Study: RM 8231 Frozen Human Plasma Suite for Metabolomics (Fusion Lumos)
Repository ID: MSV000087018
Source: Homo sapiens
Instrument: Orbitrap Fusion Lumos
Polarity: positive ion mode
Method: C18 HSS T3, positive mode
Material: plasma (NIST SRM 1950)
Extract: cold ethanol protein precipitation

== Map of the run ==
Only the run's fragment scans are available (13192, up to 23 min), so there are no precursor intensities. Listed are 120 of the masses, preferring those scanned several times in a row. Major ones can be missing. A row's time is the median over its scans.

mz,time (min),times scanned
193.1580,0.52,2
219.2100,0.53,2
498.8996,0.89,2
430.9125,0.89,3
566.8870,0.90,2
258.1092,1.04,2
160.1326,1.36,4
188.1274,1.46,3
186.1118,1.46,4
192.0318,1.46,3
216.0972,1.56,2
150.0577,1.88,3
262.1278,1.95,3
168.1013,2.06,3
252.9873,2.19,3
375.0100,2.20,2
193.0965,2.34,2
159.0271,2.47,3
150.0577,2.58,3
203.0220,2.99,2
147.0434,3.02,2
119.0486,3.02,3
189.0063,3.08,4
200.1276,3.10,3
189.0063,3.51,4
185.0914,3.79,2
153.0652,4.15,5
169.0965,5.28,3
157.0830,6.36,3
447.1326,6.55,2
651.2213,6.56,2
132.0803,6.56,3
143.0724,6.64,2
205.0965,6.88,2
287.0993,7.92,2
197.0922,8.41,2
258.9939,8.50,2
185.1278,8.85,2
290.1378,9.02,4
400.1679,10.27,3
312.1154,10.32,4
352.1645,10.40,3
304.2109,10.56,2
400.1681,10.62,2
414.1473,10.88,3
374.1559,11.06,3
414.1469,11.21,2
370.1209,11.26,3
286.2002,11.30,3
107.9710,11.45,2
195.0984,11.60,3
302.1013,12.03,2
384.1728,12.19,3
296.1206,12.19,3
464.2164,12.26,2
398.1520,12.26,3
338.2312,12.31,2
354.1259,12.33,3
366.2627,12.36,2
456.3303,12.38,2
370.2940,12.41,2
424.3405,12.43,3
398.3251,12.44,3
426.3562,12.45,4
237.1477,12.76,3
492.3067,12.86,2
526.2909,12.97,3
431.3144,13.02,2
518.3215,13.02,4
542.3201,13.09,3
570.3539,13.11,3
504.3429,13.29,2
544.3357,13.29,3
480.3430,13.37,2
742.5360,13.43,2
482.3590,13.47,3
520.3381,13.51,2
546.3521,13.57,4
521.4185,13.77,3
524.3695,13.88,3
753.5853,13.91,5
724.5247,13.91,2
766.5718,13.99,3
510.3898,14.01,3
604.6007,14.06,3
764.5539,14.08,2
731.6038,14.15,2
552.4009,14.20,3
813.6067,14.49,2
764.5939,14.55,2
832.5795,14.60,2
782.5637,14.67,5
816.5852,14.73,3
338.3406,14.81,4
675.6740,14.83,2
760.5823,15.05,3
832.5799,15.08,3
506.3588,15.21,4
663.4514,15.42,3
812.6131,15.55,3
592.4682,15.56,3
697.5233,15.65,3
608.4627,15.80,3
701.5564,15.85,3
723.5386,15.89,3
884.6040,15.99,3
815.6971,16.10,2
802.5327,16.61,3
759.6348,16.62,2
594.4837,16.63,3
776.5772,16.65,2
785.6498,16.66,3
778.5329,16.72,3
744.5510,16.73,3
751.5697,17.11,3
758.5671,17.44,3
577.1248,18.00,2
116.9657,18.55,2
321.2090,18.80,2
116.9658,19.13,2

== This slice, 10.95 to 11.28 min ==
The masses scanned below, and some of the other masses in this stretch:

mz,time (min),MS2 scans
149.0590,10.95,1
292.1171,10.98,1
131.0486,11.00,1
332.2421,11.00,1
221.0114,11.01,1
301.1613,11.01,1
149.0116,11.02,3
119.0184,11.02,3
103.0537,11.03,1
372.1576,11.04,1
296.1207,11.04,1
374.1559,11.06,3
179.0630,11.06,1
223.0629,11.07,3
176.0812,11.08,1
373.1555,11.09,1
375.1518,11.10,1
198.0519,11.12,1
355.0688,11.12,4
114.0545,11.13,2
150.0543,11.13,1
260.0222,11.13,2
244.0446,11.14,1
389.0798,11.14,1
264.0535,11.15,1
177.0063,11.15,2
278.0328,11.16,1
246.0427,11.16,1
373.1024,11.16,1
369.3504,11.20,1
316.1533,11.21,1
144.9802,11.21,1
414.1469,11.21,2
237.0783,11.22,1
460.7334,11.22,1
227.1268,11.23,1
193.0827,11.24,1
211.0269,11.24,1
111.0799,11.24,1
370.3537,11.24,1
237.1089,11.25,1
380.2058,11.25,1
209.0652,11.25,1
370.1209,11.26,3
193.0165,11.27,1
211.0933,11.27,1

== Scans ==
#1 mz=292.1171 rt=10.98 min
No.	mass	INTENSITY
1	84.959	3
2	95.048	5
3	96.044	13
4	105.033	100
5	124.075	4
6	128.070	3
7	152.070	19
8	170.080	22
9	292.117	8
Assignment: The ion is C15H18NO5+. Estimated probability 1.00. Likely class: Benzene and substituted derivatives.
Peaks:
  m/z 95.048 C6H7O+ loss of C9H11NO4
  m/z 96.044 C5H6NO+ loss of C10H12O4
  m/z 105.033 C7H5O+ loss of C8H13NO4
  m/z 152.070 C8H10NO2+ loss of C7H8O3
  m/z 170.080 C8H12NO3+ loss of C7H6O2
  m/z 292.117 C15H18NO5+ precursor

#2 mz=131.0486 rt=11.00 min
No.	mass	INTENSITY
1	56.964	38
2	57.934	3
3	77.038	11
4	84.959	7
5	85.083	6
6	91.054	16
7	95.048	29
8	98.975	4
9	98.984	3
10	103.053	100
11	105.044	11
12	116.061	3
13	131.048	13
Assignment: The ion is C9H7O+. Estimated probability 1.00.
Peaks:
  m/z 77.038 C6H5+ loss of C3H2O
  m/z 103.053 C8H7+ loss of CO
  m/z 131.048 C9H7O+ precursor

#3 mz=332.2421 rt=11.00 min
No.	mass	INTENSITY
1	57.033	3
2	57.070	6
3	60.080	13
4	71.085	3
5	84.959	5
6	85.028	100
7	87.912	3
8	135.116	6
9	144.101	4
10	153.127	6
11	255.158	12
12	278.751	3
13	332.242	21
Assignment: CAR 10:0;O, C17H33NO5, [M+H]+; acylcarnitine by its class-specific fragments.
Peaks:
  m/z 57.070 C4H9+
  m/z 60.080 C3H10N+
  m/z 85.028 C4H5O2+
  m/z 135.116 C10H15+
  m/z 144.101 C7H14NO2+ loss of C10H20O3
  m/z 153.127 C10H17O+ loss of C7H17NO4
  m/z 255.158 C14H23O4+
  m/z 332.242 C17H34NO5+ precursor

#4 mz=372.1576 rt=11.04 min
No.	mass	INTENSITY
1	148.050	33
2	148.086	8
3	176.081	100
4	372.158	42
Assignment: Level 2: Trazodone | C19H22ClN5O | [M+H]+ | O=c1n(CCCN2CCN(c3cccc(Cl)c3)CC2)nc2ccccn12 Isomers are not excluded. Belongs to Diazinanes.
Peaks:
  m/z 148.050 C7H6N3O+ from *Cn1nc2ccccn2c1=O
  m/z 148.086 C8H10N3+
  m/z 176.081 C9H10N3O+ from *CCCn1nc2ccccn2c1=O
  m/z 372.158 C19H23ClN5O+ precursor

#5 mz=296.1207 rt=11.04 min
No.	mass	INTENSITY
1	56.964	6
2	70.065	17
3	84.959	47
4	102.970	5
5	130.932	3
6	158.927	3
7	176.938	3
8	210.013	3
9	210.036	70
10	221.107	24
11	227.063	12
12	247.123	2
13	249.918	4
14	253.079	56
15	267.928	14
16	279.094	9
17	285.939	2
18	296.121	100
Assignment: C17H17N3S, seen as [M+H]+; assigned to c1ccc2c(c1)N=C(N1CCNCC1)c1ccccc1S2. Estimated probability 0.96. Likely class: Benzothiazepines.
Chance of each structure for C17H17N3S [M+H]+:
  0.96 c1ccc2c(c1)N=C(N1CCNCC1)c1ccccc1S2
  0.04 something else
Peaks:
  m/z 70.065 C4H8N+
  m/z 210.036 C13H8NS+ from *C1=Nc2ccccc2Sc2ccccc21
  m/z 221.107 C15H13N2+ loss of C2H5NS
  m/z 227.063 C13H11N2S+ loss of C4H7N
  m/z 253.079 C15H13N2S+ loss of C2H5N
  m/z 279.094 C17H15N2S+ loss of NH3
  m/z 296.121 C17H18N3S+ precursor

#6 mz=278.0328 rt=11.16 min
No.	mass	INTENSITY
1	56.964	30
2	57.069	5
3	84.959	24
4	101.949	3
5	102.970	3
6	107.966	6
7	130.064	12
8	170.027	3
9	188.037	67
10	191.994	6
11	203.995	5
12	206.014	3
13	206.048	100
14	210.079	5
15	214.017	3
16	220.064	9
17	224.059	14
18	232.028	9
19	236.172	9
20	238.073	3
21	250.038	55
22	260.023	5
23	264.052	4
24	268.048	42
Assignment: Likely calcium adduct ion: CaC11H12NO5+. Estimated probability 0.56.

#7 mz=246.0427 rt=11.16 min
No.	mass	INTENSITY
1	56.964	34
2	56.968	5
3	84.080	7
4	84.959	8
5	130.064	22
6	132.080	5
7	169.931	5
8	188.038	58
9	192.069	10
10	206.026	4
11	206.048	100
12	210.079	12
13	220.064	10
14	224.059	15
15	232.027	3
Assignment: Likely calcium adduct ion: CaC11H12NO3+. Estimated probability 0.56.

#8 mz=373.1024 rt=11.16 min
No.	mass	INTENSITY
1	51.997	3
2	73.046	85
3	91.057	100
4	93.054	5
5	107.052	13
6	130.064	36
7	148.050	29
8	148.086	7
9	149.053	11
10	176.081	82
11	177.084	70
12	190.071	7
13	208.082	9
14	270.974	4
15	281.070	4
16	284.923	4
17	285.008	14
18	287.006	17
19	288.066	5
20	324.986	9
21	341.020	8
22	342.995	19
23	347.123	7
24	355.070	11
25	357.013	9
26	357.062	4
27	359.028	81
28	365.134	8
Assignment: Likely metal adduct ion. Estimated probability 0.83.

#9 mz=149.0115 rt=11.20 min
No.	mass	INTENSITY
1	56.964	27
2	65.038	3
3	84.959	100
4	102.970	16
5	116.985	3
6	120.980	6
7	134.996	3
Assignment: Likely calcium adduct ion: CaC3H9O4+. Estimated probability 0.96.

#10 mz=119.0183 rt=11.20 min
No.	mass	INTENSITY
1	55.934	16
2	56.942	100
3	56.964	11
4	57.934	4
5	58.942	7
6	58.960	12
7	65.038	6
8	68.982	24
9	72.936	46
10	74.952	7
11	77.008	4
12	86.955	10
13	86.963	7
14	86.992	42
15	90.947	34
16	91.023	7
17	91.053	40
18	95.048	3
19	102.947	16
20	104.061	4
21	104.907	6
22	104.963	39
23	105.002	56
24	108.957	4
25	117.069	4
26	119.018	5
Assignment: Likely inorganic or metal-containing ion. Estimated probability 0.80.

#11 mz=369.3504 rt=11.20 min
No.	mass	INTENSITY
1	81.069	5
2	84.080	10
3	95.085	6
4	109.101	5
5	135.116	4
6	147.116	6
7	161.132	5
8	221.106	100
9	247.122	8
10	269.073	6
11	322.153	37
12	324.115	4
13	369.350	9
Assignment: The ion is C27H45+. A better scan would help confirm this. Much of the strong signal is not assigned to this ion.

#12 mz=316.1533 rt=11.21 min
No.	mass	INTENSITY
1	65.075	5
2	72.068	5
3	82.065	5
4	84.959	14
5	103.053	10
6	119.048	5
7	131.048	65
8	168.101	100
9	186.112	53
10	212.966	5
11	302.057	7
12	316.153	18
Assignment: The ion is C18H22NO4+. Estimated probability 1.00.
Peaks:
  m/z 82.065 C5H8N+
  m/z 103.053 C8H7+
  m/z 119.048 C8H7O+ loss of C10H15NO3
  m/z 131.048 C9H7O+ loss of C9H15NO3
  m/z 168.101 C9H14NO2+ loss of C9H8O2
  m/z 186.112 C9H16NO3+ loss of C9H6O
  m/z 316.153 C18H22NO4+ precursor

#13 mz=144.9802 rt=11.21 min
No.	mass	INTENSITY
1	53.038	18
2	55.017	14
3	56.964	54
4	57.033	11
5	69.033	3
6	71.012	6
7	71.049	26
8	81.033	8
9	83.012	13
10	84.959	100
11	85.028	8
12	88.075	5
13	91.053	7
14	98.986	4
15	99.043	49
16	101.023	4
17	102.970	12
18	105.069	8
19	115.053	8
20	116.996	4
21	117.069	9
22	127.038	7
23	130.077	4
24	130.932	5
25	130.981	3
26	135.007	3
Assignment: Losses from the precursor: C2H2O to 102.970, C2H4O2 to 84.959. Small ions: 83.012 C4H3O2+.

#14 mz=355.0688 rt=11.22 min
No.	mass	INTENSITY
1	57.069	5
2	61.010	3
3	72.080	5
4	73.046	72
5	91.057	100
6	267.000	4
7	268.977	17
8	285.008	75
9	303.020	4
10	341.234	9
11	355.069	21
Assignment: Likely siloxane background ion. Estimated probability 0.95.

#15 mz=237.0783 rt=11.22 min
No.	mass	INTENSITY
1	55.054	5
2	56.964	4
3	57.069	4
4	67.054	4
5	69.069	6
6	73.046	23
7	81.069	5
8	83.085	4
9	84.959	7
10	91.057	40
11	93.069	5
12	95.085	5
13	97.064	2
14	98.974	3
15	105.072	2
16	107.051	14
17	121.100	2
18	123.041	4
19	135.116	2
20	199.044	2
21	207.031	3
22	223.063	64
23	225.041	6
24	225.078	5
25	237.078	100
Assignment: Likely siloxane background ion. Estimated probability 0.95.

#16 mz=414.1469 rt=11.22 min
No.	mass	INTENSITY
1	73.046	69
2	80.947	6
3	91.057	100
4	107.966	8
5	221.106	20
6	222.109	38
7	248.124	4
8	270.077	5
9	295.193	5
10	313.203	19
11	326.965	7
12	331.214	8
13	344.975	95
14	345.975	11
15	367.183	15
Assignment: The ion is C21H24N3O4S+. A better scan would help confirm this. Much of the strong signal is not assigned to this ion.

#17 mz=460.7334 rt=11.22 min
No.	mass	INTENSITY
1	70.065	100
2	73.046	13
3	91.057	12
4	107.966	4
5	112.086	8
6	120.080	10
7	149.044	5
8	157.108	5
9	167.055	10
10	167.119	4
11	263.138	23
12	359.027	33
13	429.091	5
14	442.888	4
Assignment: Small ions: 120.080 C8H10N+, 112.086 C5H10N3+, 70.065 C4H8N+.

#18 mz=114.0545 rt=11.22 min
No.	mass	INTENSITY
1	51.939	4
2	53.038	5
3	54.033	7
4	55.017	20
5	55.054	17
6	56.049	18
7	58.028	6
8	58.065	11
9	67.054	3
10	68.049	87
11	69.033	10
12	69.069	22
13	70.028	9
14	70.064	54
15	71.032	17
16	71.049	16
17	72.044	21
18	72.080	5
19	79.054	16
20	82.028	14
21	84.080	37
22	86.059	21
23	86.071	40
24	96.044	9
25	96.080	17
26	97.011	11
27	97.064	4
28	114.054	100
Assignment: Likely formula C5H7NO2 ([M+H]+, ion C5H8NO2+). Estimated probability 0.87.
Peaks:
  m/z 53.038 C4H5+ loss of CH3NO2
  m/z 54.033 C3H4N+ loss of C2H4O2
  m/z 55.017 C3H3O+ loss of C2H5NO
  m/z 55.054 C4H7+ loss of CHNO2
  m/z 56.049 C3H6N+ loss of C2H2O2
  m/z 58.028 C2H4NO+ loss of C3H4O
  m/z 58.065 C3H8N+ loss of C2O2
  m/z 68.049 C4H6N+ loss of CH2O2
  m/z 69.033 C4H5O+ loss of CH3NO
  m/z 70.028 C3H4NO+ loss of C2H4O
  m/z 70.064 C4H8N+ loss of CO2
  m/z 71.049 C4H7O+ loss of HNCO
  m/z 72.044 C3H6NO+ loss of C2H2O
  m/z 82.028 C4H4NO+ loss of CH4O
  m/z 86.059 C4H8NO+ loss of CO
  m/z 96.044 C5H6NO+ loss of H2O
  m/z 114.054 C5H8NO2+ precursor

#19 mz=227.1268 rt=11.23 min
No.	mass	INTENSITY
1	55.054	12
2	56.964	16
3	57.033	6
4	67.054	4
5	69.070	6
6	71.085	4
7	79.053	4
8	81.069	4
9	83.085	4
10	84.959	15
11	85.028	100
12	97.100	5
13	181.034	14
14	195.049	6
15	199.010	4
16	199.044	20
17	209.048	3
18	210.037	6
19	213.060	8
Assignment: The ion is C12H19O4+. Estimated probability 0.98.
Peaks:
  m/z 55.054 C4H7+ loss of C8H12O4
  m/z 57.033 C3H5O+ loss of C9H14O3
  m/z 67.054 C5H7+ loss of C7H12O4
  m/z 69.070 C5H9+ loss of C7H10O4
  m/z 85.028 C4H5O2+ loss of C8H14O2
  m/z 97.100 C7H13+ loss of C5H6O4

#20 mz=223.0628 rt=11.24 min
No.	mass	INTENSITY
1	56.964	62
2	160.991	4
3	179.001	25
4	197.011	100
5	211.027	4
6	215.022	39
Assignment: Likely calcium adduct ion: CaC10H15O3+. Estimated probability 0.60.

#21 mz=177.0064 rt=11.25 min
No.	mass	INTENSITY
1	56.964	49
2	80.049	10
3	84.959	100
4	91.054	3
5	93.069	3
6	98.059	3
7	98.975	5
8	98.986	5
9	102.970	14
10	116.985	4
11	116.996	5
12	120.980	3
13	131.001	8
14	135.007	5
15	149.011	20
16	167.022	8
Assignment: Likely calcium adduct ion: CaC4H9O5+. Estimated probability 0.90.

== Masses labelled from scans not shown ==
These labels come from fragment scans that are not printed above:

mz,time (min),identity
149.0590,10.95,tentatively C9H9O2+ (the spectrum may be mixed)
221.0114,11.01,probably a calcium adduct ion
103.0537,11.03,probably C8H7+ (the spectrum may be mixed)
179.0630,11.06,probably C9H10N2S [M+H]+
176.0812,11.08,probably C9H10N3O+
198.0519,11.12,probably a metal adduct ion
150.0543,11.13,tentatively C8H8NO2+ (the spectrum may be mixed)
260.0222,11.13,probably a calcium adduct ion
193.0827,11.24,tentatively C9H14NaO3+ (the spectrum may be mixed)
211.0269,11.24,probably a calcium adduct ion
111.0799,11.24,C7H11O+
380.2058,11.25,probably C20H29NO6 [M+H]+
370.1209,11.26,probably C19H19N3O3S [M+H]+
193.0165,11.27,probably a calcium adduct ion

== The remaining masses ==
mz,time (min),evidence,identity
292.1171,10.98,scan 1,C15H18NO5+
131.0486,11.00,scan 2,C9H7O+
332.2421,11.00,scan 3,"CAR 10:0;O, C17H33NO5 [M+H]+"
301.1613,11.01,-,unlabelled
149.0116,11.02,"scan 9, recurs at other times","probably a calcium adduct ion (perhaps background, or a peak's tail)"
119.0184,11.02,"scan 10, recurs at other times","probably an inorganic or metal-containing ion (perhaps background, or a peak's tail)"
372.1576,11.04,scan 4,"putatively Trazodone, C19H22ClN5O [M+H]+"
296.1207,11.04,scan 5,"c1ccc2c(c1)N=C(N1CCNCC1)c1ccccc1S2, C17H17N3S [M+H]+"
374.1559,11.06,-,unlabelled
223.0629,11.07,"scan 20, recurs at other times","probably a calcium adduct ion (perhaps background, or a peak's tail)"
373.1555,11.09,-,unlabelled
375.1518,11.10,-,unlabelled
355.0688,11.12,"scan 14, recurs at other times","probably a siloxane background ion (perhaps background, or a peak's tail)"
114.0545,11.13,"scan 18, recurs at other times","probably C5H7NO2 [M+H]+ (perhaps background, or a peak's tail)"
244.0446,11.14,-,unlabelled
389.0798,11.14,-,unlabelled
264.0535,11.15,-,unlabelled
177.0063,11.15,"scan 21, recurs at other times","probably a calcium adduct ion (perhaps background, or a peak's tail)"
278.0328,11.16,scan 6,probably a calcium adduct ion
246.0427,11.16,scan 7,probably a calcium adduct ion
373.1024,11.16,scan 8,probably a metal adduct ion
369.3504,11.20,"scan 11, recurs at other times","probably C27H45+ (the spectrum may be mixed) (perhaps background, or a peak's tail)"
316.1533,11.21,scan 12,C18H22NO4+
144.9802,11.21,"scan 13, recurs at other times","unlabelled (perhaps background, or a peak's tail)"
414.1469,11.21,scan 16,probably C21H24N3O4S+ (the spectrum may be mixed)
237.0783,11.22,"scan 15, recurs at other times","probably a siloxane background ion (perhaps background, or a peak's tail)"
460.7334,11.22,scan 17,unlabelled
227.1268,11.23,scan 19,C12H19O4+
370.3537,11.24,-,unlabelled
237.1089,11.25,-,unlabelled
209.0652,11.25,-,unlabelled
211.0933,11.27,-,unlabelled